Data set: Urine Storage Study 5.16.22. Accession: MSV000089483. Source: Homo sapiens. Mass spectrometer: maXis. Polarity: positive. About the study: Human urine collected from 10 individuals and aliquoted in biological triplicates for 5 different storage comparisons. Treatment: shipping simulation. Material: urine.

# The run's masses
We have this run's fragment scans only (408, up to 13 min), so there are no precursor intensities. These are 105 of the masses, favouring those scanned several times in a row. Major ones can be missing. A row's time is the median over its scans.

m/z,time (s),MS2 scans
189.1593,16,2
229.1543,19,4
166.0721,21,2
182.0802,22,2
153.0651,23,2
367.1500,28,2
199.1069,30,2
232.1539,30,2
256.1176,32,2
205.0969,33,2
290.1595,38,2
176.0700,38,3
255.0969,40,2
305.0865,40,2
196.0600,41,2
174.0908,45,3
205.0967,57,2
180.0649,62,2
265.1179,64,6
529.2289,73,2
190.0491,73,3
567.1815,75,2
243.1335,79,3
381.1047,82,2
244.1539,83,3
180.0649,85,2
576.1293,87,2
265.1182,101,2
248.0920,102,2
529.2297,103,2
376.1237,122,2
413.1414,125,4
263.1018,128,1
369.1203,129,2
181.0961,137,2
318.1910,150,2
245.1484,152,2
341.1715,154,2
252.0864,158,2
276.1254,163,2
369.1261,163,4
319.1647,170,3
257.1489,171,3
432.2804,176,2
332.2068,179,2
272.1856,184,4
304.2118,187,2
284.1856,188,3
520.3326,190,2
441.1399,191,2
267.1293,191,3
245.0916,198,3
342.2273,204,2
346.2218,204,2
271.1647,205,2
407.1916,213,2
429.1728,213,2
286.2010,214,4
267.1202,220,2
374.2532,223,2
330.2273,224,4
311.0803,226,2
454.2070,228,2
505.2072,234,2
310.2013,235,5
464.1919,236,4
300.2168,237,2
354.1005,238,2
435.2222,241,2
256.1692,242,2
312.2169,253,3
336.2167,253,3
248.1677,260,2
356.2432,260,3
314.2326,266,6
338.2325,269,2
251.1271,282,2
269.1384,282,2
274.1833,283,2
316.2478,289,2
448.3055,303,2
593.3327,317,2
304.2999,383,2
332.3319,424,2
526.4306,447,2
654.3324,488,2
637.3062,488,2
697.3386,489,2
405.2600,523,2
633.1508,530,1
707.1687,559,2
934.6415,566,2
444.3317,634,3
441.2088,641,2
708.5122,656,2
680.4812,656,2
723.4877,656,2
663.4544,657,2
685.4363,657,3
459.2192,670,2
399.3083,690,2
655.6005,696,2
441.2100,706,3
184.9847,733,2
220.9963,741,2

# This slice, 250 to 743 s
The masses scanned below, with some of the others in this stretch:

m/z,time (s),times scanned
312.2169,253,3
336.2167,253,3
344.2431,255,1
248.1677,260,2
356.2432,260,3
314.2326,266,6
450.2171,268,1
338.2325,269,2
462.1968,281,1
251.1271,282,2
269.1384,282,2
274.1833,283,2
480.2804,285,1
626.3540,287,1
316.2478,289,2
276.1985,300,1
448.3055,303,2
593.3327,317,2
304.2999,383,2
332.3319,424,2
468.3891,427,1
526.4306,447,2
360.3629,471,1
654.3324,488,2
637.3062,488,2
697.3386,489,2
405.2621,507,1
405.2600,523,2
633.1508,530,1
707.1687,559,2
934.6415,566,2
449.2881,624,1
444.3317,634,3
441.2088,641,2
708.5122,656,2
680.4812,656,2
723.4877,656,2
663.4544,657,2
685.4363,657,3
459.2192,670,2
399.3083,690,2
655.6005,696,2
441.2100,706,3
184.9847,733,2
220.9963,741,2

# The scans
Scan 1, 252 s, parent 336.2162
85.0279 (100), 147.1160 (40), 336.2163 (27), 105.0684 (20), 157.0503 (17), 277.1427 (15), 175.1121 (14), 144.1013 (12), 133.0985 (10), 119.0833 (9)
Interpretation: A weak lead: CAR 12:4, C19H29NO4, [M+H]+. Estimated probability 0.63.
Peaks:
  336.2163 C19H30NO4+ (precursor)
  277.1427 C16H21O4+ loss of C3H9N
  157.0503 C10H7NO+•
  147.1160 C11H15+
  144.1013 C7H14NO2+
  105.0684 C8H9+
  85.0279 C4H5O2+

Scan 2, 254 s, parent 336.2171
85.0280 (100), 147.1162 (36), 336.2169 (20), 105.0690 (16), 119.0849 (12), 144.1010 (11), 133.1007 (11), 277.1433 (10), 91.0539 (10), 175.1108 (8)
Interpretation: A weak lead: CAR 12:4, C19H29NO4, [M+H]+. Estimated probability 0.63.
Peaks:
  336.2169 C19H30NO4+ (precursor)
  277.1433 C16H21O4+ loss of C3H9N
  175.1108 C12H15O+
  147.1162 C11H15+
  144.1010 C7H14NO2+
  133.1007 C10H13+
  119.0849 C9H11+
  105.0690 C8H9+
  91.0539 C7H7+
  85.0280 C4H5O2+

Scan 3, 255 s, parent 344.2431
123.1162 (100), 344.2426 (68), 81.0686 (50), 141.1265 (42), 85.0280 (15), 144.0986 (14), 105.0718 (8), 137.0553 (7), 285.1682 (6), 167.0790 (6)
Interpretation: Composition C18H34NO5+; not identified further. Estimated probability 0.99.
Peaks:
  344.2426 C18H34NO5+ (precursor)
  285.1682 C15H25O5+ loss of C3H9N
  141.1265 C9H17O+
  123.1162 C9H15+
  85.0280 C4H5O2+
  81.0686 C6H9+

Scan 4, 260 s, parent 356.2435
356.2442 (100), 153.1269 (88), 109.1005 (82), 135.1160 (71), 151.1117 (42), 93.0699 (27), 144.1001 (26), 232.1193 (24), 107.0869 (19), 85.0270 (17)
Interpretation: Candidate ion formulas, none certain: C19H34NO5+, score 0.71. Assuming C19H34NO5+: fragments: 153.1269 C10H17O+, 151.1117 C10H15O+, 144.1001 C7H14NO2+, 135.1160 C10H15+, 109.1005 C8H13+, 93.0699 C7H9+, 85.0270 C4H5O2+.

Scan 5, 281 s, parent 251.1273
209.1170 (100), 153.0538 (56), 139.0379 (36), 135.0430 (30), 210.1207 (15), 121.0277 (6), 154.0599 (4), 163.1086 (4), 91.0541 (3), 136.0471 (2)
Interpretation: C14H19O4+; most likely C14H18O4 as [M+H]+. No structure assigned. Estimated probability 0.79.
Peaks:
  209.1170 C12H17O3+ loss of C2H2O
  153.0538 C8H9O3+ loss of C6H10O
  139.0379 C7H7O3+
  135.0430 C8H7O2+
  121.0277 C7H5O2+

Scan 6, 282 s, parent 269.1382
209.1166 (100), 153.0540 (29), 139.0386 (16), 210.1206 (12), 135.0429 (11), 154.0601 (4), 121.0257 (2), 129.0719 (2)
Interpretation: [M+H]+ of C14H20O5; best candidate, uncertain: CCCCCc1oc(CCC(=O)O)c(C(=O)O)c1C. Estimated probability 0.53.
Peaks:
  209.1166 C12H17O3+ loss of C2H4O2
  153.0540 C8H9O3+
  139.0386 C7H7O3+
  135.0429 C8H7O2+
Candidates for C14H20O5 [M+H]+, with the chance of each:
  CCCCCc1oc(CCC(=O)O)c(C(=O)O)c1C: 53%
  something else: 47%

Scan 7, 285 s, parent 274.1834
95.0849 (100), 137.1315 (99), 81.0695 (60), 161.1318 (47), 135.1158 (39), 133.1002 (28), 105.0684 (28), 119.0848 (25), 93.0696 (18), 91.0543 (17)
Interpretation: Tentative composition C14H28NO2S+. Estimated probability 0.71.
Peaks:
  161.1318 C12H17+
  137.1315 C10H17+
  135.1158 C10H15+
  133.1002 C10H13+
  119.0848 C9H11+
  105.0684 C8H9+
  95.0849 C7H11+
  93.0696 C7H9+
  91.0543 C7H7+
  81.0695 C6H9+

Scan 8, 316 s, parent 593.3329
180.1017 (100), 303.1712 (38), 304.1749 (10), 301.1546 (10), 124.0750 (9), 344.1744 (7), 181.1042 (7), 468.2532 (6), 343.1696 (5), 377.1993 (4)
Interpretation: [M+H]+ of C33H44N4O6; best candidate, uncertain: Urobilinogen, CCC1=C(C)C(Cc2[nH]c(Cc3[nH]c(CC4NC(=O)C(C)=C4CC)c(C)c3CCC(=O)O)c(CCC(=O)O)c2C)NC1=O. Estimated probability 0.64. Class: Tetrapyrroles and derivatives.
Peaks:
  468.2532 C31H34NO3+
  344.1744 C22H22N3O+
  343.1696 C24H23O2+
  301.1546 C17H21N2O3+
  180.1017 C10H14NO2+
  124.0750 C7H10NO+
Candidates for C33H44N4O6 [M+H]+, with the chance of each:
  Urobilinogen, CCC1=C(C)C(Cc2[nH]c(Cc3[nH]c(CC4NC(=O)C(C)=C4CC)c(C)c3CCC(=O)O)c(CCC(=O)O)c2C)NC1=O: 64%
  CCC1=C(C)C(Cc2[nH]c(Cc3[nH]c(CC4NC(=O)C(CC)=C4C)c(C)c3CCC(=O)O)c(CCC(=O)O)c2C)NC1=O: 6%
  something else: 30%

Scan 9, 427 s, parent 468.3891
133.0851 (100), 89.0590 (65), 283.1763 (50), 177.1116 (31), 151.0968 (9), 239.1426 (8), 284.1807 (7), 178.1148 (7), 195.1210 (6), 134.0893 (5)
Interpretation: C24H54NO7+; most likely C24H50O7 as [M+NH4]+. No structure assigned. Estimated probability 0.94. Class: Organooxygen compounds.
Peaks:
  195.1210 C8H19O5+

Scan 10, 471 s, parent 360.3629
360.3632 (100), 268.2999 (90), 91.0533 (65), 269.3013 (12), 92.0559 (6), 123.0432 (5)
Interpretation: [M]+ of C25H46N: Cetalkonium, CCCCCCCCCCCCCCCC[N+](C)(C)Cc1ccccc1, or an isomer much like it. Estimated probability 0.97. Class: Benzene and substituted derivatives.
Peaks:
  360.3632 C25H46N+ (precursor)
  268.2999 C18H38N+ loss of C7H8
  91.0533 C7H7+

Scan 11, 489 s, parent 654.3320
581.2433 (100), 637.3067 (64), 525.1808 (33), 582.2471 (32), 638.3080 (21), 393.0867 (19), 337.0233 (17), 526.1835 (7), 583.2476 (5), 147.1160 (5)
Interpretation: Tentative composition C33H54NO8P2+. The call may need more than this one scan. Estimated probability 0.63.
Peaks:
  581.2433 C29H43O8P2+ loss of C4H11N
  525.1808 C25H35O8P2+
  147.1160 C11H15+
Candidates for C33H50O8P2 [M+NH4]+, with the chance of each:
  CC(C)(C)c1ccc(OP2(=O)OCC3(CO2)COP(=O)(Oc2ccc(C(C)(C)C)cc2C(C)(C)C)OC3)c(C(C)(C)C)c1: 30%
  something else: 70%

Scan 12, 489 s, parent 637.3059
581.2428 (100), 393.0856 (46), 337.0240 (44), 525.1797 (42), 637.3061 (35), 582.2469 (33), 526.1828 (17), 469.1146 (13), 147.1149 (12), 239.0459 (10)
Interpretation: Tentative composition C33H51O8P2+. Estimated probability 0.58.
Peaks:
  637.3061 C33H51O8P2+ (precursor)
  581.2428 C29H43O8P2+ loss of C4H8
  525.1797 C25H35O8P2+
  469.1146 C21H27O8P2+
  393.0856 C15H23O8P2+
  239.0459 C11H12O4P+
Candidates for C33H50O8P2 [M+H]+, with the chance of each:
  CC(C)(C)c1ccc(OP2(=O)OCC3(CO2)COP(=O)(Oc2ccc(C(C)(C)C)cc2C(C)(C)C)OC3)c(C(C)(C)C)c1: 47%
  something else: 53%

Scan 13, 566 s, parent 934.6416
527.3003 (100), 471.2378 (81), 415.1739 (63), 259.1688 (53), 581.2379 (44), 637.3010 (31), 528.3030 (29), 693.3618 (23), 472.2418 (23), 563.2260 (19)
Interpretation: Tentative composition C56H88NO10+. A better scan would help confirm this. Estimated probability 0.80.
Peaks:
  693.3618 C40H53O10+
  637.3010 C36H45O10+
  581.2379 C32H37O10+
  415.1739 C23H27O7+
  259.1688 C17H23O2+

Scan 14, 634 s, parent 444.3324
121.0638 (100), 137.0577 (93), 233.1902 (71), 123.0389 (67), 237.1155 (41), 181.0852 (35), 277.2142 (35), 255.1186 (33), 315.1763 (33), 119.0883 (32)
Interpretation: Composition C24H46NO6+; not identified further. A better scan would help confirm this.

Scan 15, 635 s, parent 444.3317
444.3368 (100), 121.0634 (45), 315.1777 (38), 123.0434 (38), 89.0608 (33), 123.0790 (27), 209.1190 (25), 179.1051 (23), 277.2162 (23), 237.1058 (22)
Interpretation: Composition C24H46NO6+; not identified further. A better scan would help confirm this. Estimated probability 0.93.
Peaks:
  315.1777 C16H27O6+
  209.1190 C15H15N+•
  179.1051 C11H15O2+
  123.0790 C8H11O+
  123.0434 C7H7O2+
  121.0634 C8H9O+

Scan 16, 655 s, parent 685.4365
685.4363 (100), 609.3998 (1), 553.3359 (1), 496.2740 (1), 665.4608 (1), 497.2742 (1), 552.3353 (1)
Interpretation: [M+Na]+ of C42H63O4P, probably Tris(2,4-di-tert-butylphenyl)phosphate, CC(C)(C)c1ccc(OP(=O)(Oc2ccc(C(C)(C)C)cc2C(C)(C)C)Oc2ccc(C(C)(C)C)cc2C(C)(C)C)c(C(C)(C)C)c1. Estimated probability 0.75. Class: Organic phosphoric acids and derivatives. Another ion of the same compound would help confirm this.
Peaks:
  685.4363 C42H63NaO4P+ (precursor)
  553.3359 C32H51NaO4P+
  497.2742 C28H43NaO4P+
  496.2740 C30H41O4P+•

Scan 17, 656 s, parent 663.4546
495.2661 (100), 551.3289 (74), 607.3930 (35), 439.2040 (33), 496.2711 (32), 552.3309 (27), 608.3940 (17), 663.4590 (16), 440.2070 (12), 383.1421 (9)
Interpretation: Appears at about the same time as scan 16, and together they fit one molecule, C42H63O4P, as [M+Na]+ there and [M+H]+ here. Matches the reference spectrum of Tris(2,4-di-tert-butylphenyl)phosphate. Formula C42H63O4P, ion [M+H]+, structure CC(C)(C)c1ccc(OP(=O)(Oc2ccc(C(C)(C)C)cc2C(C)(C)C)Oc2ccc(C(C)(C)C)cc2C(C)(C)C)c(C(C)(C)C)c1. Compound class: Organic phosphoric acids and derivatives.
Peaks:
  551.3289 C34H48O4P+
  495.2661 C30H40O4P+

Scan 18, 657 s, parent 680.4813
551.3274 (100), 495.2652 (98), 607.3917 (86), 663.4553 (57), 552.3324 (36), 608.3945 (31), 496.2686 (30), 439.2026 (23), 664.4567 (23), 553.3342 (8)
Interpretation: Elutes with scan 16, and together they fit one molecule, C42H63O4P, as [M+Na]+ there and [M+NH4]+ here. [M+NH4]+ of C42H63O4P, probably Tris(2,4-di-tert-butylphenyl)phosphate, CC(C)(C)c1ccc(OP(=O)(Oc2ccc(C(C)(C)C)cc2C(C)(C)C)Oc2ccc(C(C)(C)C)cc2C(C)(C)C)c(C(C)(C)C)c1. Estimated probability 0.80. Class: Organic phosphoric acids and derivatives.
Peaks:
  607.3917 C38H56O4P+ loss of C4H11N
  551.3274 C34H48O4P+
  495.2652 C30H40O4P+
  439.2026 C26H32O4P+
Candidates for C42H63O4P [M+NH4]+, with the chance of each:
  Tris(2,4-di-tert-butylphenyl)phosphate, CC(C)(C)c1ccc(OP(=O)(Oc2ccc(C(C)(C)C)cc2C(C)(C)C)Oc2ccc(C(C)(C)C)cc2C(C)(C)C)c(C(C)(C)C)c1: 80%
  something else: 20%

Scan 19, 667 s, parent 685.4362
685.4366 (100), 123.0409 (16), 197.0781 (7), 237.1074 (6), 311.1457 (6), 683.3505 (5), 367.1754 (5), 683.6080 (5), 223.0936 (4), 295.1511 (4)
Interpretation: Tentative composition C42H63NaO4P+. Another ion of the same compound would help confirm this.

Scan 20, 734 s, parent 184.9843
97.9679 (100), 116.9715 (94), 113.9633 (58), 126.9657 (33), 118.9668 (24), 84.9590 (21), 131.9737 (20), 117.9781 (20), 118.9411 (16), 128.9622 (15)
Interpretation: Reads as inorganic or metal-containing ion. Estimated probability 0.80.

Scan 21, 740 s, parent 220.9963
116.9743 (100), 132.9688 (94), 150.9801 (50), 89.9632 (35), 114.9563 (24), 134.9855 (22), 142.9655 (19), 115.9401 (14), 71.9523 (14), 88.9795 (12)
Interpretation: Reads as inorganic or metal-containing ion. Estimated probability 0.80.

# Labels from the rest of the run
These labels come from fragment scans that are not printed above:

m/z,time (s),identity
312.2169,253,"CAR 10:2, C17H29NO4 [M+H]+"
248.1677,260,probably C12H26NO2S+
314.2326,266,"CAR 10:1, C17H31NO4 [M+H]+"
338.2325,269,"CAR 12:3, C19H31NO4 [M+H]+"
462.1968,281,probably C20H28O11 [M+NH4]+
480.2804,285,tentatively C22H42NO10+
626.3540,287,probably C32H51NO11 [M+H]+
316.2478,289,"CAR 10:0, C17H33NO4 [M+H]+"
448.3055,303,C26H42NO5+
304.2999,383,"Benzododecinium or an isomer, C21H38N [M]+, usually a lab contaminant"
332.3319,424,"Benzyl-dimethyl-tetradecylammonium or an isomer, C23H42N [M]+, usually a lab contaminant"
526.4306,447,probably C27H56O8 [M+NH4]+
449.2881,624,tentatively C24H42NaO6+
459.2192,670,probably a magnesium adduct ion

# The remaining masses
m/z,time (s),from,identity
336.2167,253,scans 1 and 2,"tentatively CAR 12:4, C19H29NO4 [M+H]+"
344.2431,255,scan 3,C18H34NO5+
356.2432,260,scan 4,no label
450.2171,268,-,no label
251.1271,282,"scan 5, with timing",probably [M+H-H2O]+ of the molecule that gives 269.1384 (tentatively CCCCCc1oc(CCC(=O)O)c(C(=O)O)c1C)
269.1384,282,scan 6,"tentatively CCCCCc1oc(CCC(=O)O)c(C(=O)O)c1C, C14H20O5 [M+H]+"
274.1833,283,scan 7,tentatively C14H28NO2S+
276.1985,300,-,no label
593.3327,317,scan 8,"tentatively Urobilinogen, C33H44N4O6 [M+H]+"
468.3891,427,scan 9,probably C24H50O7 [M+NH4]+
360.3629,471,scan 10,"Cetalkonium or an isomer, C25H46N [M]+, usually a lab contaminant"
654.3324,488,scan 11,tentatively C33H54NO8P2+
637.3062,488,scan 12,tentatively C33H51O8P2+
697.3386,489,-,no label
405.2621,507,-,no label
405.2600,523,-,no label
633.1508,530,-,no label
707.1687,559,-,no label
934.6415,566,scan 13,tentatively C56H88NO10+
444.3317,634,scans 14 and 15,probably C24H46NO6+
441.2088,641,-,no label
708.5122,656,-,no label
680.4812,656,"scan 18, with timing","probably [M+NH4]+ of the molecule that gives 663.4544 (putatively Tris(2,4-di-tert-butylphenyl)phosphate), usually a lab contaminant"
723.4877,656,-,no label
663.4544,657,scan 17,"putatively Tris(2,4-di-tert-butylphenyl)phosphate, C42H63O4P [M+H]+, usually a lab contaminant"
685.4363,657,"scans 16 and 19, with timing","probably [M+Na]+ of the molecule that gives 663.4544 (putatively Tris(2,4-di-tert-butylphenyl)phosphate), usually a lab contaminant"
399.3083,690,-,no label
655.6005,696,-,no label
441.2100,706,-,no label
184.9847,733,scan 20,probably an inorganic or metal-containing ion
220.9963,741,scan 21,probably an inorganic or metal-containing ion

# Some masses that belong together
- At 282 s, 2 masses probably come from one molecule, tentatively CCCCCc1oc(CCC(=O)O)c(C(=O)O)c1C (C14H20O5): 269.1384 [M+H]+ and 251.1271 [M+H-H2O]+.
- At 657 s, 3 masses probably come from one molecule, putatively Tris(2,4-di-tert-butylphenyl)phosphate (C42H63O4P), usually a lab contaminant: 663.4544 [M+H]+, 685.4363 [M+Na]+ and 680.4812 [M+NH4]+.